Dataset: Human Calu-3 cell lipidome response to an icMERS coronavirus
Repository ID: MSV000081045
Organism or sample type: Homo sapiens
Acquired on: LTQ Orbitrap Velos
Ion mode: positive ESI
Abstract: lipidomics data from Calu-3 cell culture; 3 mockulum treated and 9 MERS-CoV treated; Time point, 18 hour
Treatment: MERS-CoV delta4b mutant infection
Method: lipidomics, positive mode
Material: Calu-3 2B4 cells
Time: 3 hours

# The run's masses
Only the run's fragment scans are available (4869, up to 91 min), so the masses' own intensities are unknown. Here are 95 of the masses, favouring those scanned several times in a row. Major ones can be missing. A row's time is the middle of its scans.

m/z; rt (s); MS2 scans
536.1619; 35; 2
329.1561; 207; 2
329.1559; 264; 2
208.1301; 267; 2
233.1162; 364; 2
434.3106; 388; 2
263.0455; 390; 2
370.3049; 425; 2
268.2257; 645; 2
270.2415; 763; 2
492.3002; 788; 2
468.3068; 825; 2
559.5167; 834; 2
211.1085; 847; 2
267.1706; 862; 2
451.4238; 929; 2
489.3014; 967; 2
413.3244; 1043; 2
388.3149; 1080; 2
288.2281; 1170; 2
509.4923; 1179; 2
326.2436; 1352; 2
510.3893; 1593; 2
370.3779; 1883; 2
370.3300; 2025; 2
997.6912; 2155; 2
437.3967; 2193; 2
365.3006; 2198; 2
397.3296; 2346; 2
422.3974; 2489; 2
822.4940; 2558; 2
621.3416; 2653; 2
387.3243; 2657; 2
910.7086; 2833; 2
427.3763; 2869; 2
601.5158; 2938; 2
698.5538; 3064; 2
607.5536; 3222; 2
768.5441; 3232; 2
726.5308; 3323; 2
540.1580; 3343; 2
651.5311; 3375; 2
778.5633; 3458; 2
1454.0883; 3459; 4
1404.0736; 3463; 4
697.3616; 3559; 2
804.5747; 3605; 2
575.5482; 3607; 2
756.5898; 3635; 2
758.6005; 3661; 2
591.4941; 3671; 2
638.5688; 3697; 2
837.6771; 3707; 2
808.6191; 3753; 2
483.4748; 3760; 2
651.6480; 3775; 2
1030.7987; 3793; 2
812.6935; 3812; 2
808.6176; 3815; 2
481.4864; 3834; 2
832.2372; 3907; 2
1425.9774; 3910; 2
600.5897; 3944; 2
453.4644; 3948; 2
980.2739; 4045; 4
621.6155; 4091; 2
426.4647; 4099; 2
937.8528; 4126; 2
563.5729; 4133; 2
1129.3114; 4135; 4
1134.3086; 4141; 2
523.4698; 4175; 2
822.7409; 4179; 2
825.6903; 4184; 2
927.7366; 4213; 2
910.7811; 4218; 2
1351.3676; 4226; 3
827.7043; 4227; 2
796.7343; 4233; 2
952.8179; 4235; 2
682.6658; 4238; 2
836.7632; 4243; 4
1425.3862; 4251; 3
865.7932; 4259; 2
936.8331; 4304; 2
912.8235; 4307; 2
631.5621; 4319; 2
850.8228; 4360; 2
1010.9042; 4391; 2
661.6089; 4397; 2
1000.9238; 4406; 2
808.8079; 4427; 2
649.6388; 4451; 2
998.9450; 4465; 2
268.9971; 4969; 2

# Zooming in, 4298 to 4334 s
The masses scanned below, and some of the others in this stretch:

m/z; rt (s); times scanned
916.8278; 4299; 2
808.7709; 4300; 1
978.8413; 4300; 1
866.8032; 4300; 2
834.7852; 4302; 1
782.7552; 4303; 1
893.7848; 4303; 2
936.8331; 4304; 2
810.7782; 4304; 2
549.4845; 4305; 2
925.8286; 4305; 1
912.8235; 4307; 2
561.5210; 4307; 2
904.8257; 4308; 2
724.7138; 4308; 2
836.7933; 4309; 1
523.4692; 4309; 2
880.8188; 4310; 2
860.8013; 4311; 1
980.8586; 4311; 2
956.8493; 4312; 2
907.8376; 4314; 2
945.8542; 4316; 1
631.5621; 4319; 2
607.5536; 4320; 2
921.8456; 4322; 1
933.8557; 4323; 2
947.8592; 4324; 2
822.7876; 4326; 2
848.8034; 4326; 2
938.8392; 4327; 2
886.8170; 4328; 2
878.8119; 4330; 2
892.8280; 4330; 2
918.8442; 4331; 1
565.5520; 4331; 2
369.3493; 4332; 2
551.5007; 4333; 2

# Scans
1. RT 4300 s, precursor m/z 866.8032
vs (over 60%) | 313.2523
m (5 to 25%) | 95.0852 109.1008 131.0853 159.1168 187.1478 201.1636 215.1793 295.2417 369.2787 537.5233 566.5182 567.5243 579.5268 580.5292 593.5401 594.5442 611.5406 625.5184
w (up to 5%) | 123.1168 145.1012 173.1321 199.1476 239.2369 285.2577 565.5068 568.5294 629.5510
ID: Tentative composition C54H106NO6+. The selected precursor is its M+2 isotope peak. Estimated probability 0.51.

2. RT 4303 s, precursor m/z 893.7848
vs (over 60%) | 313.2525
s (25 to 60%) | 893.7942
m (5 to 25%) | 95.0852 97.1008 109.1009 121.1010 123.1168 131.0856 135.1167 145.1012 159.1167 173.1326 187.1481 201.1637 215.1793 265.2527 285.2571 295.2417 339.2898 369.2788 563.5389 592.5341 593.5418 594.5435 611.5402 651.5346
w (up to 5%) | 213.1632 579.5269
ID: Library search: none. No formula scored well. By mass alone: 173.1326 C13H17+, 159.1167 C12H15+, 145.1012 C11H13+, 135.1167 C10H15+, 131.0856 C10H11+, 123.1168 C9H15+, 121.1010 C9H13+, 109.1009 C8H13+, 97.1008 C7H13+, 95.0852 C7H11+.

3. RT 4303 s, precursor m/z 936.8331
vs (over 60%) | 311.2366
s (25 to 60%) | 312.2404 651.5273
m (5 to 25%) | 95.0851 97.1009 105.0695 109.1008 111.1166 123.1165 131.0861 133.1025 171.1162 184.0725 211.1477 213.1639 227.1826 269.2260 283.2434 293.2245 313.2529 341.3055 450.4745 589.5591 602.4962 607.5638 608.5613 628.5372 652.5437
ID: Tentative composition C61H110NO5+.
Peaks:
95.0851: C7H11+
97.1009: C7H13+
105.0695: C8H9+
109.1008: C8H13+
111.1166: C8H15+
123.1165: C9H15+
131.0861: C10H11+
171.1162: C13H15+
211.1477: C16H19+
213.1639: C16H21+
269.2260: C20H29+
311.2366: C22H31O+
313.2529: C22H33O+
341.3055: C21H41O3+
607.5638: C39H75O4+
608.5613: C38H74NO4+
652.5437: C43H72O4+•

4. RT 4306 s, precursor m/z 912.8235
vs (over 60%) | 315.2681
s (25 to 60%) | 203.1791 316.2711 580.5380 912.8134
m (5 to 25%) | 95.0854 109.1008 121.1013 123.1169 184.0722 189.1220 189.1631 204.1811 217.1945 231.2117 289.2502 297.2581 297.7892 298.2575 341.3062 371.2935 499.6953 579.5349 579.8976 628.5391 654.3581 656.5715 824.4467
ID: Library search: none. No formula scored well. By mass alone: 123.1169 C9H15+, 121.1013 C9H13+, 109.1008 C8H13+, 95.0854 C7H11+.

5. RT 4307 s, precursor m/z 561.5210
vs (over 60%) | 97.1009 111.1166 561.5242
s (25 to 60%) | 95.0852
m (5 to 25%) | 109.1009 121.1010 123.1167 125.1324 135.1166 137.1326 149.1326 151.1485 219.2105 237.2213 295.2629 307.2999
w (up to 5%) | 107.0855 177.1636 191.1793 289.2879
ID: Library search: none. Ranked ion formulas (unconfirmed): C37H69O3+, score 0.89. If C37H69O3+: assigned product ions: 307.2999 C21H39O+, 295.2629 C19H35O2+, 289.2879 C21H37+, 237.2213 C16H29O+, 219.2105 C16H27+, 151.1485 C11H19+, 149.1326 C11H17+, 137.1326 C10H17+, 135.1166 C10H15+, 125.1324 C9H17+, 123.1167 C9H15+, 121.1010 C9H13+, 111.1166 C8H15+, 109.1009 C8H13+, 107.0855 C8H11+, 97.1009 C7H13+, 95.0852 C7H11+.

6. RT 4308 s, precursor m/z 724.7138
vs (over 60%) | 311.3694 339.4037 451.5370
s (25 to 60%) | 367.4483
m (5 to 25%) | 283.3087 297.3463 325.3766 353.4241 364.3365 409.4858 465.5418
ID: Tentative composition C46H94NO4+. A better scan would help confirm this. Much of the strong signal is not assigned to this ion.

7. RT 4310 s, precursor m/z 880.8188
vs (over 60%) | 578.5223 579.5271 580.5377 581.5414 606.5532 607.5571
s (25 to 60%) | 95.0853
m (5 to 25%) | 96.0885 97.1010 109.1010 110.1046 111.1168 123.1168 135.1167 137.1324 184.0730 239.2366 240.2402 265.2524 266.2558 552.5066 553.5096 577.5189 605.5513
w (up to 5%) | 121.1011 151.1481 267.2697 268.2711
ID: Tentative composition C55H108NO6+. The selected precursor is its M+2 isotope peak.

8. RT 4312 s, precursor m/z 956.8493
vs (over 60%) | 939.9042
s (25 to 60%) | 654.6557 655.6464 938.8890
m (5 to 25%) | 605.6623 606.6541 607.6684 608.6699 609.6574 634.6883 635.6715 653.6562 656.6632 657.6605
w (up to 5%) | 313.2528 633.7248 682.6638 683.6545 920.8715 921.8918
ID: Tentative composition C61H112NO6+. The selected precursor is its M+2 isotope peak.

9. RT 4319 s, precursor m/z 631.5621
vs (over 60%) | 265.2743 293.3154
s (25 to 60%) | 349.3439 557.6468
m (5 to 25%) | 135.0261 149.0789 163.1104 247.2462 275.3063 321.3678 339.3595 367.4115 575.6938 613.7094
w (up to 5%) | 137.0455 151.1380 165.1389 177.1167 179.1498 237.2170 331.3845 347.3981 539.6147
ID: Tentative composition C41H75O4+. A better scan would help confirm this.

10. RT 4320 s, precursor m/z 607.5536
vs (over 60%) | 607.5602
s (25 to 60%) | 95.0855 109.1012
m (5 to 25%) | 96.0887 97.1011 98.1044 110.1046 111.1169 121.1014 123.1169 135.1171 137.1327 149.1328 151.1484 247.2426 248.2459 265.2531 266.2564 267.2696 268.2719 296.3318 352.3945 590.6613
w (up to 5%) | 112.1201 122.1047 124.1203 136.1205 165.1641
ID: Tentative composition C39H73O4+. The selected precursor is its M+2 isotope peak. Estimated probability 0.51.

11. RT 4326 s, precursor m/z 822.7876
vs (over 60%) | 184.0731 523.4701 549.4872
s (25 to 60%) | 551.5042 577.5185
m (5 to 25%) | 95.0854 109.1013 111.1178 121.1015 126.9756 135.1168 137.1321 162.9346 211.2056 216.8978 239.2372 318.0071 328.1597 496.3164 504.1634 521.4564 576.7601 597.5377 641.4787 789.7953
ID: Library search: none. No formula scored well. By mass alone: 137.1321 C10H17+, 135.1168 C10H15+, 121.1015 C9H13+, 109.1013 C8H13+, 95.0854 C7H11+.

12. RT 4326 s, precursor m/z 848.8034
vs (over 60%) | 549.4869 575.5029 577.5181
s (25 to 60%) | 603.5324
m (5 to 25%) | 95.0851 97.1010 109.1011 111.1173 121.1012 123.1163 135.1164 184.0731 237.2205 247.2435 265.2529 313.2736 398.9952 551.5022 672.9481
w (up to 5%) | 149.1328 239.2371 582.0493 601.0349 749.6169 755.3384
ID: Tentative composition C54H106NO5+.
Peaks:
95.0851: C7H11+
97.1010: C7H13+
109.1011: C8H13+
111.1173: C8H15+
121.1012: C9H13+
123.1163: C9H15+
135.1164: C10H15+
149.1328: C11H17+
237.2205: C16H29O+
239.2371: C16H31O+
265.2529: C18H33O+
313.2736: C19H37O3+
549.4869: C35H65O4+
551.5022: C35H67O4+
577.5181: C37H69O4+

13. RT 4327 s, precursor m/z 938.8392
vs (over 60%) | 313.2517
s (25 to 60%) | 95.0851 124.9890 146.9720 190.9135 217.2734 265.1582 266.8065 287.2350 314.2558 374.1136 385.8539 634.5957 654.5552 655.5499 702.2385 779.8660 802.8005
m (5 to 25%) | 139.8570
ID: Tentative composition C61H110NO5+. The selected precursor is its M+2 isotope peak.

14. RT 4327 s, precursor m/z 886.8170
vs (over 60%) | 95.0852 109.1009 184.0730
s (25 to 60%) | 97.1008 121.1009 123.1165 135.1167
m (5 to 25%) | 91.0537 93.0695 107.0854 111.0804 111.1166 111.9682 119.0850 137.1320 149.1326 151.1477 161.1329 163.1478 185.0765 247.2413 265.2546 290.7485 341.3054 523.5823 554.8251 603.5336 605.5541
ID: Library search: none. No formula scored well. By mass alone: 163.1478 C12H19+, 161.1329 C12H17+, 151.1477 C11H19+, 149.1326 C11H17+, 137.1320 C10H17+, 135.1167 C10H15+, 123.1165 C9H15+, 121.1009 C9H13+, 119.0850 C9H11+, 111.1166 C8H15+, 111.0804 C7H11O+, 109.1009 C8H13+, 107.0854 C8H11+, 97.1008 C7H13+, 95.0852 C7H11+, 93.0695 C7H9+, 91.0537 C7H7+.

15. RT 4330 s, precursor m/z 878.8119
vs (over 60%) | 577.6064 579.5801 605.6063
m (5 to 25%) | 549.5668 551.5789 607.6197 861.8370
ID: Tentative composition C55H108NO6+. A better scan would help confirm this.

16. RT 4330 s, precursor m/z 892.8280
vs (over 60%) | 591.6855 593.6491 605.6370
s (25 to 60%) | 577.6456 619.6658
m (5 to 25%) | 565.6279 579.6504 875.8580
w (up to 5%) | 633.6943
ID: Tentative composition C56H110NO6+. A better scan would help confirm this.

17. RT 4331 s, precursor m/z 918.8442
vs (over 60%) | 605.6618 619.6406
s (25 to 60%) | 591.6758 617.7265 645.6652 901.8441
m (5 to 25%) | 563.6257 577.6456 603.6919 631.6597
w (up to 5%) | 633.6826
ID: Tentative composition C58H112NO6+. Estimated probability 0.88.
Peaks:
605.6618: C42H85O+
619.6406: C42H83O2+
901.8441: C58H111NO5+•

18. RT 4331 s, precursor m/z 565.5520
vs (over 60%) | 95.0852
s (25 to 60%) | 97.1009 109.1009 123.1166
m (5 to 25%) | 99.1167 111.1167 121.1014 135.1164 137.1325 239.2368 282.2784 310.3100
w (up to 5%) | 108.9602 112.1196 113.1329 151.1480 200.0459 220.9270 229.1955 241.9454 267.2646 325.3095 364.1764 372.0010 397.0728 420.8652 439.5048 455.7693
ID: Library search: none. Ranked ion formulas (unconfirmed): C37H73O3+, score 0.71. The first would be C37H72O3 as [M+H]+. If C37H73O3+: fragments: 325.3095 C21H41O2+, 239.2368 C16H31O+, 151.1480 C11H19+, 137.1325 C10H17+, 135.1164 C10H15+, 123.1166 C9H15+, 121.1014 C9H13+, 113.1329 C8H17+, 111.1167 C8H15+, 109.1009 C8H13+, 99.1167 C7H15+, 97.1009 C7H13+, 95.0852 C7H11+.

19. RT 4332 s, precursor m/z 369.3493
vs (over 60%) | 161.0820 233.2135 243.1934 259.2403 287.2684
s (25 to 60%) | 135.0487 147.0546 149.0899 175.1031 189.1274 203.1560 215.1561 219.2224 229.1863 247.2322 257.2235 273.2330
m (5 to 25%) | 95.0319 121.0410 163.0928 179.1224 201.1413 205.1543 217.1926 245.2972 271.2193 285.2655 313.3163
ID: Tentative composition C27H45+. A better scan would help confirm this. Much of the strong signal is not assigned to this ion.

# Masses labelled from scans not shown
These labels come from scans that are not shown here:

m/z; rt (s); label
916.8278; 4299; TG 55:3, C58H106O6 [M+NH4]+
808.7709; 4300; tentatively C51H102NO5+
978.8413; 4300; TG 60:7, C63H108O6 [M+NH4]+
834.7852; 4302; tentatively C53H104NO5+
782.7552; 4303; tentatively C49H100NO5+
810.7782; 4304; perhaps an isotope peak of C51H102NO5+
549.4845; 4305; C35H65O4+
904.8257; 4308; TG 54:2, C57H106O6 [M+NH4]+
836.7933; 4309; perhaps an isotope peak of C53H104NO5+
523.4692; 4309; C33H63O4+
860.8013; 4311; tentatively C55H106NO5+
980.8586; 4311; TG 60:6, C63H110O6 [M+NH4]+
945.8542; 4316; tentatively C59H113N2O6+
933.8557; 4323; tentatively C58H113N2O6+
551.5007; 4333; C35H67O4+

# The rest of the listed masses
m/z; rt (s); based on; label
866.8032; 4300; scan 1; perhaps an isotope peak of C54H106NO6+
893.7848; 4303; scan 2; unknown
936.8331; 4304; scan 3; tentatively C61H110NO5+
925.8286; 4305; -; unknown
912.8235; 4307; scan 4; unknown
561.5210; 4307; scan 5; unknown
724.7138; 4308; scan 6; tentatively C46H94NO4+ (the spectrum may be mixed)
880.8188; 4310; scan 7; perhaps an isotope peak of C55H108NO6+
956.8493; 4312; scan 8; perhaps an isotope peak of C61H112NO6+
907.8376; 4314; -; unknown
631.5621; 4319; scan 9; tentatively C41H75O4+
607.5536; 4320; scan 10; perhaps an isotope peak of C39H73O4+
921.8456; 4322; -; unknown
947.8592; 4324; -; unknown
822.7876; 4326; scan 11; unknown
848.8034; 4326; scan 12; tentatively C54H106NO5+
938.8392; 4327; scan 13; perhaps an isotope peak of C61H110NO5+
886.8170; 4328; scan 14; unknown
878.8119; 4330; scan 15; tentatively C55H108NO6+
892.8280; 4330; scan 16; tentatively C56H110NO6+
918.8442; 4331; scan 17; tentatively C58H112NO6+
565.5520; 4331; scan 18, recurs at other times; unknown (perhaps background, or a peak's tail)
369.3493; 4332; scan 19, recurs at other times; tentatively C27H45+ (the spectrum may be mixed) (perhaps background, or a peak's tail)